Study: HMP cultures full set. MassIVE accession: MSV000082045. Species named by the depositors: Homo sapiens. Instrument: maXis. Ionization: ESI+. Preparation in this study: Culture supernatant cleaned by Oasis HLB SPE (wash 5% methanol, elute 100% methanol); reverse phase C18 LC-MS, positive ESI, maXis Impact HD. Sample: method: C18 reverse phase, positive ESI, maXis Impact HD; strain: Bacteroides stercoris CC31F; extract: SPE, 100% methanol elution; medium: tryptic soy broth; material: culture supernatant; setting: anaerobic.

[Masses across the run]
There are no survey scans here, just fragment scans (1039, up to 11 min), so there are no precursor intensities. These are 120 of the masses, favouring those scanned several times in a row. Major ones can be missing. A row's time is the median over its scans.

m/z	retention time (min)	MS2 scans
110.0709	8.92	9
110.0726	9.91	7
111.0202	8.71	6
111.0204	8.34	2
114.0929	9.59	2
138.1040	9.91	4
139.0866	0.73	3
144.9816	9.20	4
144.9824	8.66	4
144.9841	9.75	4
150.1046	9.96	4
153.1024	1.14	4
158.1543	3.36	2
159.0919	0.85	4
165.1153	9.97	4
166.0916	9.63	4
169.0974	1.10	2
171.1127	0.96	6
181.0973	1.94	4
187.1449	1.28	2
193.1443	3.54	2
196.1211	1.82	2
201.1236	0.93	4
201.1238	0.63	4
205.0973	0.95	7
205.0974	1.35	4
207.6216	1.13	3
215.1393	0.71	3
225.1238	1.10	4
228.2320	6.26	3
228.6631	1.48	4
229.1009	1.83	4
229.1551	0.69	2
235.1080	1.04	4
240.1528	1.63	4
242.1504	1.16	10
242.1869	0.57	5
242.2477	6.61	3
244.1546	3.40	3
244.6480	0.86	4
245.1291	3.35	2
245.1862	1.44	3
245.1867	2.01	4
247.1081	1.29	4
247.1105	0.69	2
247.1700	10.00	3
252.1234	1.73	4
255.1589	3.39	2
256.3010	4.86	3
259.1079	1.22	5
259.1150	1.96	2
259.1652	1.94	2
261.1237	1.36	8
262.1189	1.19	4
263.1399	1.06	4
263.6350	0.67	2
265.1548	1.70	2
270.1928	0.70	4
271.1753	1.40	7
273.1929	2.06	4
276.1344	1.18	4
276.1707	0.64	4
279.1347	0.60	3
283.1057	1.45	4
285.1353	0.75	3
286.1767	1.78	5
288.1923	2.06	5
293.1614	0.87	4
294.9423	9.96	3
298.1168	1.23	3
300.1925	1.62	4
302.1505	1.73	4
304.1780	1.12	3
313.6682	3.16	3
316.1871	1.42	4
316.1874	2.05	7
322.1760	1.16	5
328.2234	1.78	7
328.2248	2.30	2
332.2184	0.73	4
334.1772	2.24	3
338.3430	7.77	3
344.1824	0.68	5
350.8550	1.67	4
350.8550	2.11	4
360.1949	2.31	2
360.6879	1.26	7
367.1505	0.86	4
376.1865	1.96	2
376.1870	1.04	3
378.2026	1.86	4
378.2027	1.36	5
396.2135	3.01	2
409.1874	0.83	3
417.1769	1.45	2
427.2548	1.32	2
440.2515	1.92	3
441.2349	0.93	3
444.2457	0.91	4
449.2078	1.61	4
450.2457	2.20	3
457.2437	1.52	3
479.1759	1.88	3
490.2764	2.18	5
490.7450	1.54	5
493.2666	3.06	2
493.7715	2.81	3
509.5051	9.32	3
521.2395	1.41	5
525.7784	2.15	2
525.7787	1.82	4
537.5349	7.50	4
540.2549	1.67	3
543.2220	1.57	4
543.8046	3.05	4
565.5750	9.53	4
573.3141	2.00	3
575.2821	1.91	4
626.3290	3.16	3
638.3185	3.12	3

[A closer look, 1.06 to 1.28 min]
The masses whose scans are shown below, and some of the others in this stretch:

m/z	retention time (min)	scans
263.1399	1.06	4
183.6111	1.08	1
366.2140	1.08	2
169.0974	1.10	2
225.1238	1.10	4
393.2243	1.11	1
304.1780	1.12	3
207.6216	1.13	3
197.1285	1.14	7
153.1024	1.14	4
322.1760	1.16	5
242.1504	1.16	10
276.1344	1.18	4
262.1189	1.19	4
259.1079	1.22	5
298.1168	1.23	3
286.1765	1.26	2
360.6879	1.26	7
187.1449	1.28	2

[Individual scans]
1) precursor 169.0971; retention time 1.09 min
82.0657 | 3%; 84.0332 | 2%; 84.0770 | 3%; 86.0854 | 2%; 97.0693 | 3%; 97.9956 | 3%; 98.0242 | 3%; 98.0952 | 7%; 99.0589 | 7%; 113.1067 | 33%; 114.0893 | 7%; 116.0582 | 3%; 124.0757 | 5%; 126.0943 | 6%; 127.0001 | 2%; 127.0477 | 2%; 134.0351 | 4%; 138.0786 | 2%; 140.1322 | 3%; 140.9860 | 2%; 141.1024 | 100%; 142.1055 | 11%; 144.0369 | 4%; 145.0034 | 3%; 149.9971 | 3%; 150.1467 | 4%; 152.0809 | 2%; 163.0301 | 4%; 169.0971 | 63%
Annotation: Ion C8H13N2O2+, likely [M+H]+ of C8H12N2O2; structure open. This scan alone may not settle the call.
Peak assignments: 98.0952 = C6H12N+ (C2HNO2 lost); 113.1067 = C6H13N2+ (C2O2 lost); 124.0757 = C7H10NO+ (CH3NO lost); 141.1024 = C7H13N2O+ (CO lost); 169.0971 = C8H13N2O2+ (precursor)

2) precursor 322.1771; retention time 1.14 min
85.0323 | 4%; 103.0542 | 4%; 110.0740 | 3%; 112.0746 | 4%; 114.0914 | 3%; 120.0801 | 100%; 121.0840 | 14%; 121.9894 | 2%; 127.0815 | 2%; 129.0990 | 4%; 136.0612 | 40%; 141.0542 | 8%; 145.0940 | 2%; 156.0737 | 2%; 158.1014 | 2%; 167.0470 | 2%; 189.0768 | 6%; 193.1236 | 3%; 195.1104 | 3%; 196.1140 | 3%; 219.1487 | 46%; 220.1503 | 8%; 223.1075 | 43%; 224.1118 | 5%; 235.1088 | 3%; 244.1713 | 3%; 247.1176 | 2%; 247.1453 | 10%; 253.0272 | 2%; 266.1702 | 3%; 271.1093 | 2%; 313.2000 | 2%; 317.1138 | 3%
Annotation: [M+H]+ of C16H23N3O4; probably Val-Phe-Gly, CC(C)C(N)C(=O)NC(Cc1ccccc1)C(=O)NCC(=O)O or a near isomer. Likely class: Polypeptides.
Peak assignments: 103.0542 = C8H7+; 112.0746 = C6H10NO+; 120.0801 = C8H10N+; 136.0612 = C4H10NO4+; 141.0542 = C7H9O3+; 219.1487 = C13H19N2O+; 223.1075 = C11H15N2O3+ (C5H9NO lost); 247.1453 = C14H19N2O2+ (C2H5NO2 lost)

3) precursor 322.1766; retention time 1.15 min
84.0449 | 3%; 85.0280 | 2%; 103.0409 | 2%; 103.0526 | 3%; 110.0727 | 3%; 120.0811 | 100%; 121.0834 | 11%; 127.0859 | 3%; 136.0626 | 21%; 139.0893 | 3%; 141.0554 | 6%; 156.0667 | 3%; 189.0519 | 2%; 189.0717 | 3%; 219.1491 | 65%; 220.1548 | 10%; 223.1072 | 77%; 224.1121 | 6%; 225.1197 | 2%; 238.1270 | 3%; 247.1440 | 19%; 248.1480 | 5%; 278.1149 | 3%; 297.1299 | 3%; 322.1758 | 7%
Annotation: [M+H]+ of C16H23N3O4; probably Val-Phe-Gly, CC(C)C(N)C(=O)NC(Cc1ccccc1)C(=O)NCC(=O)O or a near isomer. Likely class: Polypeptides.
Peak assignments: 120.0811 = C8H10N+; 136.0626 = C7H8N2O+•; 141.0554 = C7H9O3+; 219.1491 = C13H19N2O+; 223.1072 = C11H15N2O3+ (C5H9NO lost); 247.1440 = C14H19N2O2+ (C2H5NO2 lost); 322.1758 = C16H24N3O4+ (precursor)

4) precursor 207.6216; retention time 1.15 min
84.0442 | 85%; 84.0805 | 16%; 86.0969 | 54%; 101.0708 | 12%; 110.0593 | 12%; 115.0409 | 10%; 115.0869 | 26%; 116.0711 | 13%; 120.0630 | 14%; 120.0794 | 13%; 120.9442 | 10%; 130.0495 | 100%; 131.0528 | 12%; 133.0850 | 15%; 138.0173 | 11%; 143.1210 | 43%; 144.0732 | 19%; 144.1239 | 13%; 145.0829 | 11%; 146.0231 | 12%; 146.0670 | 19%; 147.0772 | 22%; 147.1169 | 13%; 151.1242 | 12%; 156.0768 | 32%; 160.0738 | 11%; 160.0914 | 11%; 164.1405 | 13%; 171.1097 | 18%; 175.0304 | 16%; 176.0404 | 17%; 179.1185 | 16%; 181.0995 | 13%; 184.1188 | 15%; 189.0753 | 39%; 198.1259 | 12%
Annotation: No formula scored well. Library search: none.

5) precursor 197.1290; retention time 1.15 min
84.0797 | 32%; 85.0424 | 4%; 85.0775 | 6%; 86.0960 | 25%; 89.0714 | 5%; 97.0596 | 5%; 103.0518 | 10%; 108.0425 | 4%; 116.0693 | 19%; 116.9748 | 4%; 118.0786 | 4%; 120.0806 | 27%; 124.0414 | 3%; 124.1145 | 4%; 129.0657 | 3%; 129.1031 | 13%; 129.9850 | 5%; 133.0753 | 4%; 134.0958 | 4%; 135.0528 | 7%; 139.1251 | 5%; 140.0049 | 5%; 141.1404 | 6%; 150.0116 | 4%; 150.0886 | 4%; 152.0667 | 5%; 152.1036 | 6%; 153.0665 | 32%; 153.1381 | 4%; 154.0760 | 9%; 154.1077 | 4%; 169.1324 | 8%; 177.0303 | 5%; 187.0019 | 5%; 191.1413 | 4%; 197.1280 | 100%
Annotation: Ion formula probably C10H17N2O2+. May be an in-source fragment.
Peak assignments: 84.0797 = C5H10N+; 86.0960 = C5H12N+; 89.0714 = C3H9N2O+; 116.0693 = C5H10NO2+ (C5H7N lost); 118.0786 = C9H10+•; 120.0806 = C8H10N+ (C2H7NO2 lost); 129.0657 = C5H9N2O2+ (C5H8 lost); 129.1031 = C6H13N2O+ (C4H4O lost); 133.0753 = C8H9N2+; 134.0958 = C9H12N+ (CH5NO2 lost); 153.0665 = C7H9N2O2+ (C3H8 lost); 153.1381 = C9H17N2+ (CO2 lost); 169.1324 = C9H17N2O+ (CO lost); 197.1280 = C10H17N2O2+ (precursor)

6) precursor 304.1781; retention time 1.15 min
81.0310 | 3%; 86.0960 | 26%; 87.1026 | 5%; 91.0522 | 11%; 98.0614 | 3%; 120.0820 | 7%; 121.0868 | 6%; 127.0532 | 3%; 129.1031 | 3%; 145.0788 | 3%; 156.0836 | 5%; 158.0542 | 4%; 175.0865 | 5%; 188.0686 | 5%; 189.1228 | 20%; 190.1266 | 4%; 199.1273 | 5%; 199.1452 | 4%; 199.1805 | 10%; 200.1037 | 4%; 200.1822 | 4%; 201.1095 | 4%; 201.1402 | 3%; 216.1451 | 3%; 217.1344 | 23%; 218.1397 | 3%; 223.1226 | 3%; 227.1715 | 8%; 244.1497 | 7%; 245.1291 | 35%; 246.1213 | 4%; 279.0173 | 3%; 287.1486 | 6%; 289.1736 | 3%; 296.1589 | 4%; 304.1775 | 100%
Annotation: Ion C15H22N5O2+, likely [M+H]+ of C15H21N5O2; structure open.
Peak assignments: 86.0960 = C5H12N+; 127.0532 = C10H7+; 129.1031 = C6H13N2O+; 175.0865 = C10H11N2O+; 188.0686 = C9H8N4O+•; 199.1452 = C10H19N2O2+; 216.1451 = C8H18N5O2+ (C7H4 lost); 217.1344 = C13H17N2O+ (C2H5N3O lost); 245.1291 = C14H17N2O2+ (CH5N3 lost); 287.1486 = C15H19N4O2+ (NH3 lost); 304.1775 = C15H22N5O2+ (precursor)
Possible structures for C15H21N5O2 [M+H]+ (probability): N=C(N)NCCCC1NC(=O)C(Cc2ccccc2)NC1=O: 0.41; not listed: 0.59

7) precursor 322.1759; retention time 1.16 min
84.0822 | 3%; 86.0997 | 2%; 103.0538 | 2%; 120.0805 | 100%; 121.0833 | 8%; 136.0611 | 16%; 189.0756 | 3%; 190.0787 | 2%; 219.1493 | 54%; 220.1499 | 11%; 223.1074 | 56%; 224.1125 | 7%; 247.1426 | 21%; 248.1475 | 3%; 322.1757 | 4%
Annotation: [M+H]+ of C16H23N3O4; probably Val-Phe-Gly, CC(C)C(N)C(=O)NC(Cc1ccccc1)C(=O)NCC(=O)O or a near isomer. Likely class: Polypeptides.
Peak assignments: 120.0805 = C8H10N+; 136.0611 = C4H10NO4+; 219.1493 = C13H19N2O+; 223.1074 = C11H15N2O3+ (C5H9NO lost); 247.1426 = C14H19N2O2+ (C2H5NO2 lost); 322.1757 = C16H24N3O4+ (precursor)

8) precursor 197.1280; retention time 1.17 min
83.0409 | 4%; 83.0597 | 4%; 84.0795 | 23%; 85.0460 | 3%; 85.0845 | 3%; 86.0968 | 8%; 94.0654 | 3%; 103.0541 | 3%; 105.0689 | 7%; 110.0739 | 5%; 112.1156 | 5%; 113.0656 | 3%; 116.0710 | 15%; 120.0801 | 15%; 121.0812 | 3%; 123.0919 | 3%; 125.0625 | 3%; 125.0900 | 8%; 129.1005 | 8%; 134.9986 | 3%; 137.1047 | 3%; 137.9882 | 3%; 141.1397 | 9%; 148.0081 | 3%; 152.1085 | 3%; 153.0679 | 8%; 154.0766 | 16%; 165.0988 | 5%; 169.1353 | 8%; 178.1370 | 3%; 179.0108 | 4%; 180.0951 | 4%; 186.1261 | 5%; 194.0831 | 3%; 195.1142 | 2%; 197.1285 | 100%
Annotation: Ion formula probably C10H17N2O2+. May be an in-source fragment.

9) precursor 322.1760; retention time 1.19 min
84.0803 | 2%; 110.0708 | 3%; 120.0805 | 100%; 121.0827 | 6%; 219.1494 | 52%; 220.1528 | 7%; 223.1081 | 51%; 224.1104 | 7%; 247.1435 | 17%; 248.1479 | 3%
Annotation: [M+H]+ of C16H23N3O4; probably Val-Phe-Gly, CC(C)C(N)C(=O)NC(Cc1ccccc1)C(=O)NCC(=O)O or a near isomer.
Peak assignments: 120.0805 = C8H10N+; 219.1494 = C13H19N2O+; 223.1081 = C11H15N2O3+ (C5H9NO lost); 247.1435 = C14H19N2O2+ (C2H5NO2 lost)

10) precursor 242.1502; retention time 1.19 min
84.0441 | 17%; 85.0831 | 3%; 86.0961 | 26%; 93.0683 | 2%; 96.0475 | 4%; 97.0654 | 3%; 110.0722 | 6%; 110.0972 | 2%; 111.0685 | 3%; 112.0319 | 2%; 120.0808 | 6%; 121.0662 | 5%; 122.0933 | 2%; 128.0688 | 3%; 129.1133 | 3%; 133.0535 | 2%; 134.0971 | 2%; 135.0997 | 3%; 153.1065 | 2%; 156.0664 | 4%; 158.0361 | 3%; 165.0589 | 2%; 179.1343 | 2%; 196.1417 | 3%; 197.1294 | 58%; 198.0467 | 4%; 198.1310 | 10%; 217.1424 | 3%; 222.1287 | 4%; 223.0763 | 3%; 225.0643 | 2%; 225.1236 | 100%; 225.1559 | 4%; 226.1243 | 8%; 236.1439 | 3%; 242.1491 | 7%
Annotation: [M+H]+ of C11H19N3O3; a weak lead is CC(C)CC1NC(=O)C(CCC(N)=O)NC1=O or something close to it. Likely class: Carboxylic acids and derivatives.
Peak assignments: 84.0441 = C4H6NO+; 86.0961 = C5H12N+; 120.0808 = C8H10N+; 197.1294 = C10H17N2O2+ (CH3NO lost); 225.1236 = C11H17N2O3+ (NH3 lost); 242.1491 = C11H20N3O3+ (precursor)

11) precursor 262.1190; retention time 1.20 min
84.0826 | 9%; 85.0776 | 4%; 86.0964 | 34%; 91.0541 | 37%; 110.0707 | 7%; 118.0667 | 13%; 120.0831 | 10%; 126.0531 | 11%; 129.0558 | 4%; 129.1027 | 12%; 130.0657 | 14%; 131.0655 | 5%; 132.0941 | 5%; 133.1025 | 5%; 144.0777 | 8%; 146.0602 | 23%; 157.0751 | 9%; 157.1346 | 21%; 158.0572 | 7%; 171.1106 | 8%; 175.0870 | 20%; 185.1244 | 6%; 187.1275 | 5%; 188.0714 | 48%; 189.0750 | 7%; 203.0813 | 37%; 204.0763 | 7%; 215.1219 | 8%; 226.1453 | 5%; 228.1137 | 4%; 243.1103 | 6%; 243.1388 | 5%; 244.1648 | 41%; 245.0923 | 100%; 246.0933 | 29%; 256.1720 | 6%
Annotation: [M+H]+ of C13H15N3O3; a weak lead is Glycyl-tryptophan, NCC(=O)NC(Cc1c[nH]c2ccccc12)C(=O)O or something close to it.
Peak assignments: 86.0964 = C5H12N+; 91.0541 = C7H7+; 110.0707 = C5H8N3+; 130.0657 = C9H8N+; 146.0602 = C9H8NO+; 157.0751 = C10H9N2+; 175.0870 = C10H11N2O+ (C3H5NO2 lost); 188.0714 = C11H10NO2+ (C2H6N2O lost); 203.0813 = C11H11N2O2+ (C2H5NO lost); 204.0763 = C10H10N3O2+ (C3H6O lost); 245.0923 = C13H13N2O3+ (NH3 lost)
Possible structures for C13H15N3O3 [M+H]+ (probability): Glycyl-tryptophan, NCC(=O)NC(Cc1c[nH]c2ccccc12)C(=O)O: 0.37; not listed: 0.63

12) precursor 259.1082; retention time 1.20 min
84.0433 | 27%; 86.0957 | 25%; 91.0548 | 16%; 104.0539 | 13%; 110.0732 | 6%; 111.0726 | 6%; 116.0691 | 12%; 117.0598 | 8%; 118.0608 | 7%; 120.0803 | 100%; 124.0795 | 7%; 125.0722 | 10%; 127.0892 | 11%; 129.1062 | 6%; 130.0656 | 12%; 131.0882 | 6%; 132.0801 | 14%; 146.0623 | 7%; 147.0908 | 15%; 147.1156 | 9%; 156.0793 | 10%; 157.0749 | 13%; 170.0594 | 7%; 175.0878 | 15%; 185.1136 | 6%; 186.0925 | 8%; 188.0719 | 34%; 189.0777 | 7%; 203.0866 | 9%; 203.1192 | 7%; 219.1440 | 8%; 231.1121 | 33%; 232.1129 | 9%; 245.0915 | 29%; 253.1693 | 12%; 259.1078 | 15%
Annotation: Ion formula probably C14H15N2O3+.
Peak assignments: 84.0433 = C4H6NO+; 91.0548 = C7H7+; 120.0803 = C8H10N+; 130.0656 = C9H8N+; 132.0801 = C9H10N+; 147.0908 = C9H11N2+; 147.1156 = C11H15+; 157.0749 = C10H9N2+; 170.0594 = C11H8NO+ (C3H7NO2 lost); 175.0878 = C10H11N2O+ (C4H4O2 lost); 186.0925 = C12H12NO+ (C2H3NO2 lost); 188.0719 = C11H10NO2+ (C3H5NO lost); 203.1192 = C12H15N2O+ (C2O2 lost); 231.1121 = C13H15N2O2+ (CO lost); 245.0915 = C13H13N2O3+ (CH2 lost); 259.1078 = C14H15N2O3+ (precursor)

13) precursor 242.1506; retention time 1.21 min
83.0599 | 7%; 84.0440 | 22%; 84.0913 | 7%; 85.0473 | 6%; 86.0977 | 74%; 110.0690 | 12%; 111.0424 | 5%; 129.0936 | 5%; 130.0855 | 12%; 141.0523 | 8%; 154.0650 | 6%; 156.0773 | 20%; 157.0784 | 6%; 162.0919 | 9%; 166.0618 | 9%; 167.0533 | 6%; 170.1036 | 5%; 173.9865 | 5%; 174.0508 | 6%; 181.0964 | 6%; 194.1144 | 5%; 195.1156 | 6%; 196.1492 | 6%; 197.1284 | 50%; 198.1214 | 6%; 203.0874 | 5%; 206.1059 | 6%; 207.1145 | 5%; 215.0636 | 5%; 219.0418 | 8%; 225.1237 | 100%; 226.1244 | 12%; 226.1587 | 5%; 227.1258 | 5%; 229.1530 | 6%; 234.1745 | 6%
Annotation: Ion formula probably C11H20N3O3+. Likely class: Carboxylic acids and derivatives.
Peak assignments: 83.0599 = C4H7N2+; 84.0440 = C4H6NO+; 130.0855 = C6H12NO2+; 156.0773 = C6H10N3O2+ (C5H10O lost); 162.0919 = C10H12NO+; 181.0964 = C9H13N2O2+ (C2H7NO lost); 197.1284 = C10H17N2O2+ (CH3NO lost); 225.1237 = C11H17N2O3+ (NH3 lost)
Possible structures for C11H19N3O3 [M+H]+ (probability): CC(C)CC1NC(=O)C(CCC(N)=O)NC1=O: 0.14; CCCC(C)(N)C(=O)NC1CC(=O)N(C)C1=O: 0.05; not listed: 0.81

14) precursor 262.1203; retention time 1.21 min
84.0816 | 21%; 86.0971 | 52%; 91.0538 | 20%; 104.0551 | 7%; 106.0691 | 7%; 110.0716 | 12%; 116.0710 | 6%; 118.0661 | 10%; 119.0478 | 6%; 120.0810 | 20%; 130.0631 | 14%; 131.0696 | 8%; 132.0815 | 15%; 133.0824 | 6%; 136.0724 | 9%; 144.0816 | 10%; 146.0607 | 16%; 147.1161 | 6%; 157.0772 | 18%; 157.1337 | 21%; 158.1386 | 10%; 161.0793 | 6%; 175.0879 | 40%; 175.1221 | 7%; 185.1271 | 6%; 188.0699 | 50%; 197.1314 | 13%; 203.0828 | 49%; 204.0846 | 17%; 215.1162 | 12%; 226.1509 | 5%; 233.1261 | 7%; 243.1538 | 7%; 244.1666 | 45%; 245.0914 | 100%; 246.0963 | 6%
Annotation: [M+H]+ of C13H15N3O3; a weak lead is Glycyl-tryptophan, NCC(=O)NC(Cc1c[nH]c2ccccc12)C(=O)O or something close to it.
Peak assignments: 84.0816 = C5H10N+; 86.0971 = C5H12N+; 91.0538 = C7H7+; 110.0716 = C5H8N3+; 116.0710 = C5H10NO2+; 118.0661 = C8H8N+; 120.0810 = C8H10N+; 131.0696 = C6H11O3+; 132.0815 = C9H10N+; 136.0724 = C3H10N3O3+; 144.0816 = C10H10N+; 146.0607 = C9H8NO+; 147.1161 = C11H15+; 175.1221 = C11H15N2+ (C2HNO3 lost); 188.0699 = C11H10NO2+ (C2H6N2O lost); 203.0828 = C11H11N2O2+ (C2H5NO lost); 245.0914 = C13H13N2O3+ (NH3 lost)
Possible structures for C13H15N3O3 [M+H]+ (probability): Glycyl-tryptophan, NCC(=O)NC(Cc1c[nH]c2ccccc12)C(=O)O: 0.25; Trp-gly, NC(Cc1c[nH]c2ccccc12)C(=O)NCC(=O)O: 0.06; not listed: 0.69

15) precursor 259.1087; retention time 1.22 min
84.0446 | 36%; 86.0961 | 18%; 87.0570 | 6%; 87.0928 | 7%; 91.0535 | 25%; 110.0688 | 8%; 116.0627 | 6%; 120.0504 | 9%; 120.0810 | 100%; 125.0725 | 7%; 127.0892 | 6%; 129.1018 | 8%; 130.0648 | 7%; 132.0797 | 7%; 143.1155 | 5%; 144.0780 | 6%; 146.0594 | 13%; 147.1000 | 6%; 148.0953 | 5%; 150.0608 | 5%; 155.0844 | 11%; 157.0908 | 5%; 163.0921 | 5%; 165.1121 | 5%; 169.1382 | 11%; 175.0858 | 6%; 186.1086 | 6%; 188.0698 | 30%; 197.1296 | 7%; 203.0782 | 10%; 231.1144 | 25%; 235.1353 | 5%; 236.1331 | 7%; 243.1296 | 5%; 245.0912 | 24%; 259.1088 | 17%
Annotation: Ion formula probably C14H15N2O3+.
Peak assignments: 84.0446 = C4H6NO+; 91.0535 = C7H7+; 120.0810 = C8H10N+; 130.0648 = C9H8N+; 132.0797 = C9H10N+; 146.0594 = C9H8NO+; 155.0844 = C12H11+; 175.0858 = C10H11N2O+ (C4H4O2 lost); 188.0698 = C11H10NO2+ (C3H5NO lost); 245.0912 = C13H13N2O3+ (CH2 lost); 259.1088 = C14H15N2O3+ (precursor)

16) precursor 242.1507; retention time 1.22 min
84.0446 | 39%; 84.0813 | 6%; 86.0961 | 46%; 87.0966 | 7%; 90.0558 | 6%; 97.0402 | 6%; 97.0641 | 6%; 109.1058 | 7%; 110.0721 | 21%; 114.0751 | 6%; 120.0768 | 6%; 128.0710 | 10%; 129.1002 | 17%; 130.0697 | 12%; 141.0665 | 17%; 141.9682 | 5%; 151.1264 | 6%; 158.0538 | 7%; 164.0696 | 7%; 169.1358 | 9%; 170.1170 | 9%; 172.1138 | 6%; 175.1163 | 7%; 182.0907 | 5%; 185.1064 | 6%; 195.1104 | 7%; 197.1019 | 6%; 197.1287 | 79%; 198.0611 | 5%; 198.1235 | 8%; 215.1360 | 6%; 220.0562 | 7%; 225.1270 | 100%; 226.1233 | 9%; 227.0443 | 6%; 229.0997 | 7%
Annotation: Ion C11H20N3O3+, likely [M+H]+ of C11H19N3O3; structure open. Likely class: Carboxylic acids and derivatives.
Peak assignments: 84.0446 = C4H6NO+; 84.0813 = C5H10N+; 86.0961 = C5H12N+; 90.0558 = C3H8NO2+; 97.0402 = C4H5N2O+; 97.0641 = C6H9O+; 110.0721 = C5H8N3+; 120.0768 = C3H10N3O2+; 128.0710 = C6H10NO2+; 141.0665 = C6H9N2O2+; 164.0696 = C9H10NO2+; 170.1170 = C9H16NO2+ (C2H4N2O lost); 197.1287 = C10H17N2O2+ (CH3NO lost); 198.1235 = C9H16N3O2+ (C2H4O lost)
Possible structures for C11H19N3O3 [M+H]+ (probability): CC(C)CC1NC(=O)C(CCC(N)=O)NC1=O: 0.51; 3-(5-butan-2-yl-3,6-dioxopiperazin-2-yl)propanamide, CCC(C)C1NC(=O)C(CCC(N)=O)NC1=O (in silico): 0.04; not listed: 0.45

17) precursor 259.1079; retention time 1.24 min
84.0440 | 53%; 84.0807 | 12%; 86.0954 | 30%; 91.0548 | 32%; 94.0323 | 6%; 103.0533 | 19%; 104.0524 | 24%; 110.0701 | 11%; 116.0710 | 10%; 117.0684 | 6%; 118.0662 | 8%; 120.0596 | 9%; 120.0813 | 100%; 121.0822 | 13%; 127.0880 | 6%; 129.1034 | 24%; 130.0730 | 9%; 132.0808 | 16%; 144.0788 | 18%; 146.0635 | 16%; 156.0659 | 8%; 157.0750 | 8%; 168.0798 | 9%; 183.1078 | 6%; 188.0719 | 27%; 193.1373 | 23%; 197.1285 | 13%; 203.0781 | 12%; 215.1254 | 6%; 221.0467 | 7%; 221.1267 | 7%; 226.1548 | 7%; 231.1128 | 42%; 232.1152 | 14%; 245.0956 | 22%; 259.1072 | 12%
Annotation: Ion formula probably C14H15N2O3+.
Peak assignments: 84.0440 = C4H6NO+; 84.0807 = C5H10N+; 91.0548 = C7H7+; 103.0533 = C8H7+; 116.0710 = C5H10NO2+; 118.0662 = C8H8N+; 120.0813 = C8H10N+; 132.0808 = C9H10N+; 156.0659 = C7H10NO3+; 157.0750 = C10H9N2+; 168.0798 = C12H10N+ (C2H5NO3 lost); 231.1128 = C13H15N2O2+ (CO lost); 259.1072 = C14H15N2O3+ (precursor)

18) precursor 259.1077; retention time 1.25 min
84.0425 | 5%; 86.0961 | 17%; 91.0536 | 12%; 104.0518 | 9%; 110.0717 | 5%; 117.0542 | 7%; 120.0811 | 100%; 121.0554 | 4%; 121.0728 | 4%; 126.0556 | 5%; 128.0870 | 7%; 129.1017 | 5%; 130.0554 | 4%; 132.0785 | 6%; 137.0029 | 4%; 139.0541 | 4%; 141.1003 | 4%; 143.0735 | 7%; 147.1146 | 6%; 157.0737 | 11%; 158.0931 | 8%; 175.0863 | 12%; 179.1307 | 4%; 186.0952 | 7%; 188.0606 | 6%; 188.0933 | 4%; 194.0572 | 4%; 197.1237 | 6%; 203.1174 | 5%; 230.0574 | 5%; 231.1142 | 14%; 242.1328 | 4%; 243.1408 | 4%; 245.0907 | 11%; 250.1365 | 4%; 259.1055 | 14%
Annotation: Ion C14H15N2O3+, likely [M+H]+ of C14H14N2O3; structure open.
Peak assignments: 91.0536 = C7H7+; 117.0542 = C5H9O3+; 120.0811 = C8H10N+; 126.0556 = C6H8NO2+; 139.0541 = C11H7+; 175.0863 = C10H11N2O+ (C4H4O2 lost); 203.1174 = C12H15N2O+ (C2O2 lost); 231.1142 = C13H15N2O2+ (CO lost); 245.0907 = C13H13N2O3+ (CH2 lost); 259.1055 = C14H15N2O3+ (precursor)

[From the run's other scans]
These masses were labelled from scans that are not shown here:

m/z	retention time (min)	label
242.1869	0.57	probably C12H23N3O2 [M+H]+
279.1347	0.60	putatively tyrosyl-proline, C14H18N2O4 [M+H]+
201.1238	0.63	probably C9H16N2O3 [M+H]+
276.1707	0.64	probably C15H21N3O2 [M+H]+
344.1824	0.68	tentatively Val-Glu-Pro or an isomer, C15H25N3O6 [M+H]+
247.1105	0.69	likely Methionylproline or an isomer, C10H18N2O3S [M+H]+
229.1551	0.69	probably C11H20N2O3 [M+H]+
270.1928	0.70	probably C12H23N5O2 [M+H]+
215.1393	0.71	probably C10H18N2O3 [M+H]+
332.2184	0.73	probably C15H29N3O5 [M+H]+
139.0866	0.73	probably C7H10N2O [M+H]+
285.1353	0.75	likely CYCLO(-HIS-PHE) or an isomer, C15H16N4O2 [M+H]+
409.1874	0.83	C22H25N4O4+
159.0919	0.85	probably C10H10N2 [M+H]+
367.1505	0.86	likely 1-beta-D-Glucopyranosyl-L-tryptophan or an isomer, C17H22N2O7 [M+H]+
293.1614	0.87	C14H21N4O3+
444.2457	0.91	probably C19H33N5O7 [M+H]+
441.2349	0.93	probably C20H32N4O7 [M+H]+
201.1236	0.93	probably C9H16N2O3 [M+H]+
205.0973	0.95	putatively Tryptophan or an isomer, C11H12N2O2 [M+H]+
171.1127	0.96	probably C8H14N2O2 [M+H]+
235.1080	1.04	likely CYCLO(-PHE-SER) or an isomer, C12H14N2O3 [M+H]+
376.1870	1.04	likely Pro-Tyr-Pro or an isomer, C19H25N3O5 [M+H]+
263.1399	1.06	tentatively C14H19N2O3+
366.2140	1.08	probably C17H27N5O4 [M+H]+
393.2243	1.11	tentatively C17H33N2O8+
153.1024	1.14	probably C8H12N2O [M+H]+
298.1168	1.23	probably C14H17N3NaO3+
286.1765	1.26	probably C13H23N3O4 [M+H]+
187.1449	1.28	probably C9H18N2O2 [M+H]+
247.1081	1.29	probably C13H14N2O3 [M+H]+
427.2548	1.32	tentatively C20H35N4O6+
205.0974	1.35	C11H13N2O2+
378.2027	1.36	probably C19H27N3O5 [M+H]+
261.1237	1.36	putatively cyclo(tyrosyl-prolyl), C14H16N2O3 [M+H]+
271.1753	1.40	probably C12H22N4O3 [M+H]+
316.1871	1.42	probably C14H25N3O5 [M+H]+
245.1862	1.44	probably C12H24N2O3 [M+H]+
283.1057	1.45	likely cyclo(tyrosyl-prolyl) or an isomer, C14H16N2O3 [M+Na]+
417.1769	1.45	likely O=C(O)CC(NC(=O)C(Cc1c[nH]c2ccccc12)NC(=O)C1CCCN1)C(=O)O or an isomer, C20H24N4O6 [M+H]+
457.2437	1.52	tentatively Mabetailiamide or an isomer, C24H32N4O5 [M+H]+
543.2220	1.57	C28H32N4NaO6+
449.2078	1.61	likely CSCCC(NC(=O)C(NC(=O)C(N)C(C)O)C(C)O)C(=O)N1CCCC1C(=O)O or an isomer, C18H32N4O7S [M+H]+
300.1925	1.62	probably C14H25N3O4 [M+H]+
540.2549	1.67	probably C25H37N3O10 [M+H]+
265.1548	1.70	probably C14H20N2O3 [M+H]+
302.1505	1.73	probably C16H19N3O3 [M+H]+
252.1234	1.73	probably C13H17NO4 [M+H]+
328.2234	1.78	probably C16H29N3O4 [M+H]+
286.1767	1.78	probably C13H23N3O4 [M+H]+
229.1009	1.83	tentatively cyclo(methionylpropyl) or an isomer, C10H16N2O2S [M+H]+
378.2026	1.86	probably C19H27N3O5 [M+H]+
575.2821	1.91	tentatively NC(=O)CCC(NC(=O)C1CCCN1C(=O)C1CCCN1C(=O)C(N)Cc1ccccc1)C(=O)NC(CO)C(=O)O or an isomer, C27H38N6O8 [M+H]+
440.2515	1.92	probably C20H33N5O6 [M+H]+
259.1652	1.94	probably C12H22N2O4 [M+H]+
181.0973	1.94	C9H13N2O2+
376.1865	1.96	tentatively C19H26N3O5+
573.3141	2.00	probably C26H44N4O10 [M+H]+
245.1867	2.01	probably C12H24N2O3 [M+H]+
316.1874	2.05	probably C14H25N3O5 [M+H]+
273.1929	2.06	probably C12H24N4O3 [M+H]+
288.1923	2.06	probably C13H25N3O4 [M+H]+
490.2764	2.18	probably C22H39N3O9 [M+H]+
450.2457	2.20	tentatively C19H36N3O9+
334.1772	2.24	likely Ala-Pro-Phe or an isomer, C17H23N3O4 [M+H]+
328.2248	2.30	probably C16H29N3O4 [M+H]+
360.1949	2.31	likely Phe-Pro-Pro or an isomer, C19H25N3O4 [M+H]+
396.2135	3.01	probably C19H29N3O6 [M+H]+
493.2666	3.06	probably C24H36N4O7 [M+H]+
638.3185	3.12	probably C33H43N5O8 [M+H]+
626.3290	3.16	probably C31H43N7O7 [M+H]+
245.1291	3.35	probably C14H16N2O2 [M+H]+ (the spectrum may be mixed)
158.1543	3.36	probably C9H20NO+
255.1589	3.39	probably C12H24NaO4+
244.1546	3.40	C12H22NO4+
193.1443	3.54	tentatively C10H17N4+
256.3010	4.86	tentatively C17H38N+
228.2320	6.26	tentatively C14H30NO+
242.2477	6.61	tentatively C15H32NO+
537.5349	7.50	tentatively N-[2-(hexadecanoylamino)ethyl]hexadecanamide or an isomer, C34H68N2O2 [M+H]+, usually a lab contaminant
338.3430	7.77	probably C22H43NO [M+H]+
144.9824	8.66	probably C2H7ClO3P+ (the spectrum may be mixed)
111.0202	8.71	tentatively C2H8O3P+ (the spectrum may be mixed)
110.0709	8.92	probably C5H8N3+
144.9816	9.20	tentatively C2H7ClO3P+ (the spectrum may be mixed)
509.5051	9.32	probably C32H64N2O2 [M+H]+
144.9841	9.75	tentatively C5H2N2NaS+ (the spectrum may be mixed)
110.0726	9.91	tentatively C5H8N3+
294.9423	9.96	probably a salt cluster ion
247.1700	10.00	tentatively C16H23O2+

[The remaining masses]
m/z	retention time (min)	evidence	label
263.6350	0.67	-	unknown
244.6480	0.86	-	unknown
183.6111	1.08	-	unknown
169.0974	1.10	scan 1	probably C8H12N2O2 [M+H]+
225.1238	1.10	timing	probably [M+H-NH3]+ of the molecule that gives 242.1504 (tentatively CC(C)CC1NC(=O)C(CCC(N)=O)NC1=O or an isomer)
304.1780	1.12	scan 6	probably C15H21N5O2 [M+H]+
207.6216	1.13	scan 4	unknown
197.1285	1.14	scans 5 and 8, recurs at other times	tentatively C10H17N2O2+ (perhaps background, or a peak's tail)
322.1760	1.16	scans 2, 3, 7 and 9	likely Val-Phe-Gly or an isomer, C16H23N3O4 [M+H]+
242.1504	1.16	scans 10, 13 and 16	tentatively CC(C)CC1NC(=O)C(CCC(N)=O)NC1=O or an isomer, C11H19N3O3 [M+H]+
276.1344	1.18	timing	probably [M+NH4]+ of the molecule that gives 259.1079 (C14H14N2O3)
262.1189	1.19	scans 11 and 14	tentatively Glycyl-tryptophan or an isomer, C13H15N3O3 [M+H]+
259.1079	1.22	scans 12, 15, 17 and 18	probably C14H14N2O3 [M+H]+
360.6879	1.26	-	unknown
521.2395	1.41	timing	probably [2M+H]+ of the molecule that gives 261.1237 (putatively cyclo(tyrosyl-prolyl))
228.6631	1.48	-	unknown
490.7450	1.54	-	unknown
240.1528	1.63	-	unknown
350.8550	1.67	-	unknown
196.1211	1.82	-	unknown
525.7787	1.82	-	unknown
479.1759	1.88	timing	probably [2M+Na]+ of the molecule that gives 229.1009 (tentatively cyclo(methionylpropyl) or an isomer)
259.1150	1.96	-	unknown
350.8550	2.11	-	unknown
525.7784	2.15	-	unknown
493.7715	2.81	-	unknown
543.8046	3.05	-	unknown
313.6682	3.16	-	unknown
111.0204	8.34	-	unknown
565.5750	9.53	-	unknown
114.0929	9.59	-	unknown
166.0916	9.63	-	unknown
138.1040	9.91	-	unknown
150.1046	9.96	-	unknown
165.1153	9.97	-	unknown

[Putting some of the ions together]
- At 1.16 min, 2 masses probably come from one molecule, tentatively CC(C)CC1NC(=O)C(CCC(N)=O)NC1=O or an isomer (C11H19N3O3): 242.1504 [M+H]+ and 225.1238 [M+H-NH3]+.
- At 1.22 min, 2 masses probably come from one molecule, C14H14N2O3: 259.1079 [M+H]+ and 276.1344 [M+NH4]+.
- At 1.36 min, 2 masses probably come from one molecule, putatively cyclo(tyrosyl-prolyl) (C14H16N2O3): 261.1237 [M+H]+ and 521.2395 [2M+H]+.
- At 1.83 min, 2 masses probably come from one molecule, tentatively cyclo(methionylpropyl) or an isomer (C10H16N2O2S): 229.1009 [M+H]+ and 479.1759 [2M+Na]+.